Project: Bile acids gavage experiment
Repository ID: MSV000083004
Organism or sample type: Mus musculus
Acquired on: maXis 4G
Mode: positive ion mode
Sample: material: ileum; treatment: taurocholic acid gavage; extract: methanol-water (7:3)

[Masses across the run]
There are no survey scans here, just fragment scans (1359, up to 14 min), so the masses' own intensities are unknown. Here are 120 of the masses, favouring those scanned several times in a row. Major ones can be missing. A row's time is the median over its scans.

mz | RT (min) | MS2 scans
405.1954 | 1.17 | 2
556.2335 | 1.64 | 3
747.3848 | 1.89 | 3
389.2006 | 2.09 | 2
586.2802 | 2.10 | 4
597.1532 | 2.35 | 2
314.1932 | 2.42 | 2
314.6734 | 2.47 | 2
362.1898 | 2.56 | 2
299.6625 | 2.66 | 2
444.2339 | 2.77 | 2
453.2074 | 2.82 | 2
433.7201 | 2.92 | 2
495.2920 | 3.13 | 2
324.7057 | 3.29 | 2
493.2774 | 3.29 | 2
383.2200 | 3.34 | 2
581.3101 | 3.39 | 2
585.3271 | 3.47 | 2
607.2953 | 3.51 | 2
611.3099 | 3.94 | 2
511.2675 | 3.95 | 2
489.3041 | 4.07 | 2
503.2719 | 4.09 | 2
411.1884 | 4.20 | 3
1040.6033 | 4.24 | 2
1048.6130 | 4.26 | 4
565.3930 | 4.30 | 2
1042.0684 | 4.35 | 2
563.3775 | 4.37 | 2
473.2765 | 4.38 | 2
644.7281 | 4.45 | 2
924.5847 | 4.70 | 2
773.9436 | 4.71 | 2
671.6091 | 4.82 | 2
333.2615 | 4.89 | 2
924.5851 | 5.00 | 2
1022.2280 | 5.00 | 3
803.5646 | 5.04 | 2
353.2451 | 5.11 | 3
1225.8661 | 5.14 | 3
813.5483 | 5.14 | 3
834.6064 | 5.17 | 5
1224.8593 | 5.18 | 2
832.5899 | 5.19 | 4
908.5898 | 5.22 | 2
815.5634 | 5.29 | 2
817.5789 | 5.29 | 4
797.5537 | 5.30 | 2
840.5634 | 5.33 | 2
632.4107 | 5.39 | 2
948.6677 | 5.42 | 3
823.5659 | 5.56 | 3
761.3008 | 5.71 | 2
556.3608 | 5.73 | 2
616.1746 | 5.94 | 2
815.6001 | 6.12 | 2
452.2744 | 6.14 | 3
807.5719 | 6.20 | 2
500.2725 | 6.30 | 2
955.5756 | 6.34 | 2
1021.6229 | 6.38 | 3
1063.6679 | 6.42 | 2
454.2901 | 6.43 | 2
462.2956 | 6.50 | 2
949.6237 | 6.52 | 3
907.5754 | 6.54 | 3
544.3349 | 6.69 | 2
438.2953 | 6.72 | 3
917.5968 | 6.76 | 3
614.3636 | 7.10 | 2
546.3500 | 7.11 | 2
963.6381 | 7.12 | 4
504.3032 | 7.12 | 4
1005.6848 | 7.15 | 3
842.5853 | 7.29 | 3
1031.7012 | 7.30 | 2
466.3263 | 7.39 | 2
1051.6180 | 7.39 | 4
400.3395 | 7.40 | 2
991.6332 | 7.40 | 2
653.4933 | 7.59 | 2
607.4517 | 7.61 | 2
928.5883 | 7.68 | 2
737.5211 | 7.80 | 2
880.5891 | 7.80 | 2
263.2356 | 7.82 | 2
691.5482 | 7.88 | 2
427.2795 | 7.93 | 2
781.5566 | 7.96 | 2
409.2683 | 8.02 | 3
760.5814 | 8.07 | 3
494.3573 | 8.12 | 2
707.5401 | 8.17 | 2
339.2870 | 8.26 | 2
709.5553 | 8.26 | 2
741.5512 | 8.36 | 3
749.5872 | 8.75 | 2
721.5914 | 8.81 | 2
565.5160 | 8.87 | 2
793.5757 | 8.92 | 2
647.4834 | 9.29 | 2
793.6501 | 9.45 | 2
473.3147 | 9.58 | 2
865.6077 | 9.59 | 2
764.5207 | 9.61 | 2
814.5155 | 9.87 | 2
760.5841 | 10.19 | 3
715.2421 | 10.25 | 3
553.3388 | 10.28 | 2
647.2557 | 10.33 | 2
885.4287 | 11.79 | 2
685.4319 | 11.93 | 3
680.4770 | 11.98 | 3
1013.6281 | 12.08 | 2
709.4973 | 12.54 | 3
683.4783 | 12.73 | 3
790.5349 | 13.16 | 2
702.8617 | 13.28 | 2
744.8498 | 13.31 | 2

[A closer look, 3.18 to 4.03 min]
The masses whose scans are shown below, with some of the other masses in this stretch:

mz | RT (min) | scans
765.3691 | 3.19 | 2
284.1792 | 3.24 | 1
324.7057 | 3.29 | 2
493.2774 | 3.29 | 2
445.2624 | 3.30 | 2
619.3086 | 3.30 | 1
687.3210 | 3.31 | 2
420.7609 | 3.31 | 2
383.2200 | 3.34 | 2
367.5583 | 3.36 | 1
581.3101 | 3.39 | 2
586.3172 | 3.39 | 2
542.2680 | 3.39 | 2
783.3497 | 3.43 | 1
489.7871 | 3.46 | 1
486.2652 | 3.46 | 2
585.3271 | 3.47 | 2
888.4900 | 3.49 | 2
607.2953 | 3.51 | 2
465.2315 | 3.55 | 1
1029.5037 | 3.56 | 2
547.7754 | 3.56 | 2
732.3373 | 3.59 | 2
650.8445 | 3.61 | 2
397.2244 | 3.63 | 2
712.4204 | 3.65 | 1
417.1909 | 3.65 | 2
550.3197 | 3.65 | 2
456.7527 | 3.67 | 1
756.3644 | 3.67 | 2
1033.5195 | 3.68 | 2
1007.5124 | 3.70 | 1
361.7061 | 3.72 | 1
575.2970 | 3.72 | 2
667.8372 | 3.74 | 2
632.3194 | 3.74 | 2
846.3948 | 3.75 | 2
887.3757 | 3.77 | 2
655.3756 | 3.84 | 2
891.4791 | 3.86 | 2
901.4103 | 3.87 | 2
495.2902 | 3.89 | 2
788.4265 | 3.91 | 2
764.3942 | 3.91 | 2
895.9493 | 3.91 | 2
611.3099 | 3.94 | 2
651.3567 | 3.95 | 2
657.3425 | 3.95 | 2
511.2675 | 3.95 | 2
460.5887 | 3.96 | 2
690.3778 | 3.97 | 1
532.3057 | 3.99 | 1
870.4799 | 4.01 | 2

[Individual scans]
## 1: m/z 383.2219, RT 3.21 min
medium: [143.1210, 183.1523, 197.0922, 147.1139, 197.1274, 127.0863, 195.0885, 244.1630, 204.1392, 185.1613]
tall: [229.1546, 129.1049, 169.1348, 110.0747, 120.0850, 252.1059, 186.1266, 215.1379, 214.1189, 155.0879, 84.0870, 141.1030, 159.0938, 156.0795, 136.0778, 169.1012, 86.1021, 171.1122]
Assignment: By mass alone: 169.1012 C13H13+, 141.1030 C7H13N2O+.

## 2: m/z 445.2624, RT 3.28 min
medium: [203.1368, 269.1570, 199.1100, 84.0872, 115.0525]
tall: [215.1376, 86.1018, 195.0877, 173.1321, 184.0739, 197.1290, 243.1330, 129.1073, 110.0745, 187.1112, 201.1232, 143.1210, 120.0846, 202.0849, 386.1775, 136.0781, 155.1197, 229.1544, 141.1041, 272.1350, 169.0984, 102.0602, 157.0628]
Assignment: By mass alone: 173.1321 C13H17+.

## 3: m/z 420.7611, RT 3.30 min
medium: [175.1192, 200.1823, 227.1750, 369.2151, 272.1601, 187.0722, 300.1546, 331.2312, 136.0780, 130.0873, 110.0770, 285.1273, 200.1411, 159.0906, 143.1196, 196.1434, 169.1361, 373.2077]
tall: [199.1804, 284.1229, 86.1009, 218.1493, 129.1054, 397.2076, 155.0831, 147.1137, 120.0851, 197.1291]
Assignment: By mass alone: 130.0873 C6H12NO2+.

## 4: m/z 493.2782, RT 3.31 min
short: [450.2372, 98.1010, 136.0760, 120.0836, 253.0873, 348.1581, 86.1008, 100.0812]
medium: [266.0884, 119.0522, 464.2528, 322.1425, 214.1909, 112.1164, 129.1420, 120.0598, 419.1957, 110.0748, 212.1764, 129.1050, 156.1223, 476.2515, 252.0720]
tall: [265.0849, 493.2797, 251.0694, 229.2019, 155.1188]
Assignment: C28H37N4O4+; most likely C28H36N4O4 as [M+H]+. No structure assigned.
Fragment ions:
493.2797 = C28H37N4O4+ precursor
464.2528 = C27H34N3O4+ (loss of CH3N)
450.2372 = C26H32N3O4+ (loss of C2H5N)
419.1957 = C25H27N2O4+ (loss of C3H10N2)
253.0873 = C16H13O3+
229.2019 = C11H25N4O+
214.1909 = C11H24N3O+
212.1764 = C11H22N3O+
155.1188 = C8H15N2O+
136.0760 = C8H10NO+
Candidates for C28H36N4O4 [M+H]+, with the chance of each:
O=C1C2c3cc(ccc3OC2c2ccc(O)cc2)C2CC(O)=NCCCN1CCCCNCCCN2 (0.27)
O=C1CC2NCCCNCCCCN(CCCN1)C(=O)C=Cc1ccc(O)c(c1)Oc1ccc2cc1 (0.15)
O=C1CC2NCCCNCCCCN(CCCN1)C(=O)C1c3c(cccc32)OC1c1ccc(O)cc1 (0.14)
not listed (0.44)

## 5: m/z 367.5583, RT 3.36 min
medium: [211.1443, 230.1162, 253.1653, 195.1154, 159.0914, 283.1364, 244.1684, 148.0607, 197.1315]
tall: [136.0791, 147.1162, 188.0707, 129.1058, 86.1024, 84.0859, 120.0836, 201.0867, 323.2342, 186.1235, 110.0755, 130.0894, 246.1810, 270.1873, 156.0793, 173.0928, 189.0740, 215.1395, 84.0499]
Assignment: By mass alone: 159.0914 C10H11N2+, 147.1162 C11H15+.

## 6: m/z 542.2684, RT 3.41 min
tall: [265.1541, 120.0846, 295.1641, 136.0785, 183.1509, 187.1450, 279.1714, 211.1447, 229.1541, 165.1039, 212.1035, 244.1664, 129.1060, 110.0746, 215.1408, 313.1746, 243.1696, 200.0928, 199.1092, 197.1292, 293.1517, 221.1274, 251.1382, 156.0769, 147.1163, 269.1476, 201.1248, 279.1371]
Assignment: C25H40N3O10+; most likely C25H39N3O10 as [M+H]+. No structure assigned. A better scan would help confirm this.
Fragment ions:
313.1746 = C15H25N2O5+
295.1641 = C15H23N2O4+
293.1517 = C18H19N3O+•
279.1714 = C15H23N2O3+
265.1541 = C14H21N2O3+
251.1382 = C13H19N2O3+
244.1664 = C11H22N3O3+
243.1696 = C12H23N2O3+
229.1541 = C11H21N2O3+
212.1035 = C9H14N3O3+
211.1447 = C11H19N2O2+
200.0928 = C9H14NO4+
197.1292 = C10H17N2O2+
187.1450 = C9H19N2O2+
156.0769 = C6H10N3O2+
147.1163 = C11H15+
Candidates for C25H39N3O10 [M+H]+, with the chance of each:
CC(C)CC(NC(=O)C(NCC(=O)C(O)C(O)C(O)CO)C(C)O)C(=O)NC(Cc1ccccc1)C(=O)O (in silico) (0.15)
not listed (0.85)

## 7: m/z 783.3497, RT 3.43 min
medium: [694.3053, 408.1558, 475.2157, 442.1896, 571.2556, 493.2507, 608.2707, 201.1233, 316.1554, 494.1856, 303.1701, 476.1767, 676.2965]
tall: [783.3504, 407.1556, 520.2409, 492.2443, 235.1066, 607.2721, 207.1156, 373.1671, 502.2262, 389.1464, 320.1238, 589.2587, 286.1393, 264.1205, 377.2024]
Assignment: Tentative composition C36H52N6NaO12+. Another ion of the same compound would help confirm this.
Fragment ions:
783.3504 = C36H52N6NaO12+ precursor
589.2587 = C25H38N6NaO9+
494.1856 = C19H29N5NaO9+
320.1238 = C15H18N3O5+
303.1701 = C17H23N2O3+
286.1393 = C12H20N3O5+
201.1233 = C9H17N2O3+

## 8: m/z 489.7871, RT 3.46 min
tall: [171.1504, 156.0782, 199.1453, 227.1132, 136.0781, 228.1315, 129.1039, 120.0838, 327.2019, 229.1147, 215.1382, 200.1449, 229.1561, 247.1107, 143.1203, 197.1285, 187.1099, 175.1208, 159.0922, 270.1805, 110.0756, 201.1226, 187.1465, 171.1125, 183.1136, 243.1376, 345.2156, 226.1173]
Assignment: By mass alone: 159.0922 C10H11N2+.

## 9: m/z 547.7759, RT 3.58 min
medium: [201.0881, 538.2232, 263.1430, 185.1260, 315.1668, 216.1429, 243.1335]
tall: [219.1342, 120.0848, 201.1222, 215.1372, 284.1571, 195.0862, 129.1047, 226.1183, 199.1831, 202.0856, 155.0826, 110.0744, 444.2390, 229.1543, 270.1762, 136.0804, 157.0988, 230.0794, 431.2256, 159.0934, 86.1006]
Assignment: No confident match or formula.

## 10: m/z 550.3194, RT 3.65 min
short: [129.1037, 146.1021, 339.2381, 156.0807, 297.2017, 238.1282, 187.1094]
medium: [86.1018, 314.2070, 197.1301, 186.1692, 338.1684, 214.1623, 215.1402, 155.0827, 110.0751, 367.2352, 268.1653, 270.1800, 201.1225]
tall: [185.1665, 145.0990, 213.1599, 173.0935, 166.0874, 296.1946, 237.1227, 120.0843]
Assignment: Tentative composition C27H44N5O7+. Another ion of the same compound would help confirm this.

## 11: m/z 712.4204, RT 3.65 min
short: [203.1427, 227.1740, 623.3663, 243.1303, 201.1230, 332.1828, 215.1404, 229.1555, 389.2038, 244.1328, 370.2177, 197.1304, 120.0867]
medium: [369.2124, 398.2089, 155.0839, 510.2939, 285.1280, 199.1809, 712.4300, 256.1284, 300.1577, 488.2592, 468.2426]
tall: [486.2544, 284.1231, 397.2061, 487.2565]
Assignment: C33H58N7O10+; most likely C33H57N7O10 as [M+H]+. No structure assigned. Class: Carboxylic acids and derivatives.
Fragment ions:
712.4300 = C33H58N7O10+ precursor
510.2939 = C24H40N5O7+
468.2426 = C16H34N7O9+
300.1577 = C14H18N7O+
203.1427 = C14H19O+
199.1809 = C11H23N2O+

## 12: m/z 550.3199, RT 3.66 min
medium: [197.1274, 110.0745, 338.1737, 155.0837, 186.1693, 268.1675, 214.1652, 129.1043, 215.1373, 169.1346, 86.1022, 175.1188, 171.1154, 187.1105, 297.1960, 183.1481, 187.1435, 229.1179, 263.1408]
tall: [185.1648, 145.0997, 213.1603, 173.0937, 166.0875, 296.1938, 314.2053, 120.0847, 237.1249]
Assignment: Tentative composition C27H44N5O7+. Another ion of the same compound would help confirm this.
Fragment ions:
338.1737 = C18H26O6+•
314.2053 = C10H28N5O6+
296.1938 = C10H26N5O5+
229.1179 = C10H17N2O4+
213.1603 = C11H21N2O2+
197.1274 = C8H15N5O+•
187.1435 = C9H19N2O2+
185.1648 = C10H21N2O+
175.1188 = C6H15N4O2+
169.1346 = C9H17N2O+

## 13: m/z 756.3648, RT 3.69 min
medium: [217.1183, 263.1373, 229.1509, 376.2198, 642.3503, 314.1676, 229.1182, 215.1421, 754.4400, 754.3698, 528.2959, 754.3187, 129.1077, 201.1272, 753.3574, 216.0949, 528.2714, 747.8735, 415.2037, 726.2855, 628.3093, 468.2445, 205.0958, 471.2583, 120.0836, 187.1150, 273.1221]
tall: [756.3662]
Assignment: Level 4: C41H47F2N7O5 | [M+H]+.
Fragment ions:
756.3662 = C41H48F2N7O5+ precursor
263.1373 = C12H17N5O2+•
229.1509 = C12H19F2N2+
229.1182 = C10H17N2O4+
217.1183 = C9H17N2O4+
216.0949 = C9H12F2N3O+
205.0958 = C9H11N5O+•
129.1077 = C8H14F+

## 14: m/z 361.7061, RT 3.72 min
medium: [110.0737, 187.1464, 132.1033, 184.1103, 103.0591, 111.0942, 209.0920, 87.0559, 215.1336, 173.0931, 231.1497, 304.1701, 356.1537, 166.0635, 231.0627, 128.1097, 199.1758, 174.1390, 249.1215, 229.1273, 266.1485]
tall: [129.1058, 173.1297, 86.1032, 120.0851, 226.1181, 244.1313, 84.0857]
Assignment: By mass alone: 87.0559 C3H7N2O+.

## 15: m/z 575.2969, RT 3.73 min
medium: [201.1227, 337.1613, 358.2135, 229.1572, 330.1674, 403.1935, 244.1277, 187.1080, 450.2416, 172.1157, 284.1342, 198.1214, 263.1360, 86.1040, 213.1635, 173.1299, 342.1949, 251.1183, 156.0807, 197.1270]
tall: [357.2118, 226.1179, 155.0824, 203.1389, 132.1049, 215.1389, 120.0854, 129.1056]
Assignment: By mass alone: 156.0807 C11H10N+.

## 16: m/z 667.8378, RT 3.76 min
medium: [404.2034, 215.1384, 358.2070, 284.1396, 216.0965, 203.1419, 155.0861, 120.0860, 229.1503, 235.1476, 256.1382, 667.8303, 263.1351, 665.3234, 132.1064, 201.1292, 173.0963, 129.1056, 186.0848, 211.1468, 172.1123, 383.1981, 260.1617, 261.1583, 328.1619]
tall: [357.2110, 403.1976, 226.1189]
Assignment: By mass alone: 172.1123 C12H14N+, 155.0861 C12H11+.

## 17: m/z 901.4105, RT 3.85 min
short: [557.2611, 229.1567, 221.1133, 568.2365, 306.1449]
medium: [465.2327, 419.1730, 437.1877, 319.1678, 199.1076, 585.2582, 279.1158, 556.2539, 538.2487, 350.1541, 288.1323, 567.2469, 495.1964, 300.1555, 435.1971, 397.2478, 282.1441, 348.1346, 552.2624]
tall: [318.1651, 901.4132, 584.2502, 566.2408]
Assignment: Tentative composition C42H61N8O12S+.
Fragment ions:
901.4132 = C42H61N8O12S+ precursor
221.1133 = C8H17N2O5+

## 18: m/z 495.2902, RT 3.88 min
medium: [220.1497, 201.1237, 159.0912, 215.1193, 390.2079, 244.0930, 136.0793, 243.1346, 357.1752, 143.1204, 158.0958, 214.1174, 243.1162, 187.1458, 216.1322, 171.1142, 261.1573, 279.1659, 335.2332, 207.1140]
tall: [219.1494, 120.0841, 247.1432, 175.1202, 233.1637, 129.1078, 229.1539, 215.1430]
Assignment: By mass alone: 159.0912 C10H11N2+, 158.0958 C11H12N+.

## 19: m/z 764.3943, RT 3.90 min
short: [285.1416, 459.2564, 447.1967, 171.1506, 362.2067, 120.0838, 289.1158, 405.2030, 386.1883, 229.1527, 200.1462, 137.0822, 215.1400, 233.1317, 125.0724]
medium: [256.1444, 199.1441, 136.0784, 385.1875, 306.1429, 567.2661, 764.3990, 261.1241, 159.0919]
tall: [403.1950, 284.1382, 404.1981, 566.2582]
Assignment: [M+H]+ of C39H53N7O9; probably CC(C)C(N)C(=O)NC(C(=O)NC(Cc1ccc(O)cc1)C(=O)N1CCCC1C(=O)NC(Cc1c[nH]c2ccccc12)C(=O)NC(C(=O)O)C(C)O)C(C)C or a near isomer. Class: Polypeptides.
Fragment ions:
764.3990 = C39H54N7O9+ precursor
566.2582 = C24H36N7O9+
459.2564 = C19H35N6O7+
261.1241 = C14H17N2O3+
256.1444 = C15H18N3O+
199.1441 = C10H19N2O2+
159.0919 = C10H11N2+

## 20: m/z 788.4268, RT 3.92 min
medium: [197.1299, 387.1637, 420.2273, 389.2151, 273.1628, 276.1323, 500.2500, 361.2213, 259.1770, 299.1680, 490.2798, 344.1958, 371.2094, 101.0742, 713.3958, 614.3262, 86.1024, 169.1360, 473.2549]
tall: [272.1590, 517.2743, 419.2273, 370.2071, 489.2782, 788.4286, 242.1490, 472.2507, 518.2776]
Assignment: Tentative composition C37H58N9O10+.
Fragment ions:
788.4286 = C37H58N9O10+ precursor
713.3958 = C35H53N8O8+ (loss of C2H5NO2)
299.1680 = C8H23N6O6+
276.1323 = C10H14N9O+
259.1770 = C11H23N4O3+

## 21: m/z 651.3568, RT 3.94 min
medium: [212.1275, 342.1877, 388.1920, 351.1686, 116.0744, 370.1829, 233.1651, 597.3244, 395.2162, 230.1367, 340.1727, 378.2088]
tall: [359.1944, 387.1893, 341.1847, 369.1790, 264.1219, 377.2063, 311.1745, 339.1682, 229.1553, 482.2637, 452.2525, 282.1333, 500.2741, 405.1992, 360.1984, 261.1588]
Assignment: C32H51N4O10+; most likely C32H50N4O10 as [M+H]+. No structure assigned.
Fragment ions:
597.3244 = C29H47N3O10+•
500.2741 = C27H38N3O6+
482.2637 = C24H38N2O8+•
452.2525 = C23H36N2O7+•
405.1992 = C16H29N4O8+
395.2162 = C20H31N2O6+
377.2063 = C20H29N2O5+
351.1686 = C18H25NO6+•
341.1847 = C20H25N2O3+
311.1745 = C19H23N2O2+
282.1333 = C14H20NO5+
261.1588 = C15H21N2O2+
233.1651 = C14H21N2O+
229.1553 = C11H21N2O3+
212.1275 = C11H18NO3+
Candidates for C32H50N4O10 [M+H]+, with the chance of each:
CC(C)CC(NC(=O)C(Cc1ccccc1)NCC(=O)C(O)C(O)C(O)CO)C(=O)NC(CC(C)C)C(=O)N1CCCC1C(=O)O (in silico) (0.18)
not listed (0.82)

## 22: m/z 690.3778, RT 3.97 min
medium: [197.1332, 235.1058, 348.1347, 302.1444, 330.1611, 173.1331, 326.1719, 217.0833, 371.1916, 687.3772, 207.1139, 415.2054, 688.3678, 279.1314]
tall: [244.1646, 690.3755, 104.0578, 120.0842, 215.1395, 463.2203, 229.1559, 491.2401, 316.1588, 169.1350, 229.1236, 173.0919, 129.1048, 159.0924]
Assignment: By mass alone: 173.1331 C13H17+, 173.0919 C7H13N2O3+.

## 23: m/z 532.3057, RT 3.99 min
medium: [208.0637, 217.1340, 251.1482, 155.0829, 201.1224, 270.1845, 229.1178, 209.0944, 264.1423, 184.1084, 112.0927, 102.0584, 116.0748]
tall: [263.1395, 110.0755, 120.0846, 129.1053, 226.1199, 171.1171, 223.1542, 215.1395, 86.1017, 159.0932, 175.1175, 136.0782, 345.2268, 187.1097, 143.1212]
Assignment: By mass alone: 171.1171 C13H15+.

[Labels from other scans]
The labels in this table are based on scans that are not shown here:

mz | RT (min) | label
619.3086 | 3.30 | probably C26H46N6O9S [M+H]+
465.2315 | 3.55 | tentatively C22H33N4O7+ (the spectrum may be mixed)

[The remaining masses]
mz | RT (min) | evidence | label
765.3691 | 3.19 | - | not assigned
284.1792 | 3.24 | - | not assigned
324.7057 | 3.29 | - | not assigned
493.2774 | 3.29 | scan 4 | probably C28H36N4O4 [M+H]+
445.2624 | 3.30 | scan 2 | not assigned
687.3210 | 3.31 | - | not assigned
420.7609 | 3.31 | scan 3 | not assigned
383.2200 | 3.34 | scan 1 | not assigned
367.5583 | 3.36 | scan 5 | not assigned
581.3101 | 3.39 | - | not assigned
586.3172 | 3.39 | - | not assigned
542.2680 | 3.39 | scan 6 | probably C25H39N3O10 [M+H]+
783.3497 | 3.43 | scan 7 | tentatively C36H52N6NaO12+
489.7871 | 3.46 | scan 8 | not assigned
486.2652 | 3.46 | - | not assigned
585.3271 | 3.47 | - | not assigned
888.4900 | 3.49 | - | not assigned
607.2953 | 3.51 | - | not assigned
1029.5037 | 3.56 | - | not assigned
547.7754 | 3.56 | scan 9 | not assigned
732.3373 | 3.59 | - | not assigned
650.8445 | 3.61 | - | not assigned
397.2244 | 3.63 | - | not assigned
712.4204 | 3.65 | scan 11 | probably C33H57N7O10 [M+H]+
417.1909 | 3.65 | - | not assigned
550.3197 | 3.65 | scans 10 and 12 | tentatively C27H44N5O7+
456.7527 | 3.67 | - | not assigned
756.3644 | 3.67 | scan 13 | probably C41H47F2N7O5 [M+H]+
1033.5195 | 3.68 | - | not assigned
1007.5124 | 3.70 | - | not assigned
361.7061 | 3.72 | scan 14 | not assigned
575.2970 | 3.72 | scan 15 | not assigned
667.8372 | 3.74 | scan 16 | not assigned
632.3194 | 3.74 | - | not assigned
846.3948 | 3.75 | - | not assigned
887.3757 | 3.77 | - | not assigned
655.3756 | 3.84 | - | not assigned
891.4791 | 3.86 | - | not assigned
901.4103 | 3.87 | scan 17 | tentatively C42H61N8O12S+
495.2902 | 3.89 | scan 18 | not assigned
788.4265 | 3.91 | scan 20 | tentatively C37H58N9O10+
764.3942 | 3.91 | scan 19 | likely CC(C)C(N)C(=O)NC(C(=O)NC(Cc1ccc(O)cc1)C(=O)N1CCCC1C(=O)NC(Cc1c[nH]c2ccccc12)C(=O)NC(C(=O)O)C(C)O)C(C)C or an isomer, C39H53N7O9 [M+H]+
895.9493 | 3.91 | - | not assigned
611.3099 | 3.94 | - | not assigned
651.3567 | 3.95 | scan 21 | probably C32H50N4O10 [M+H]+
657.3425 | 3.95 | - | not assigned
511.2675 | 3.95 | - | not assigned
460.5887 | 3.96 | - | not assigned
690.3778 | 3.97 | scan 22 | not assigned
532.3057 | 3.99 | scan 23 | not assigned
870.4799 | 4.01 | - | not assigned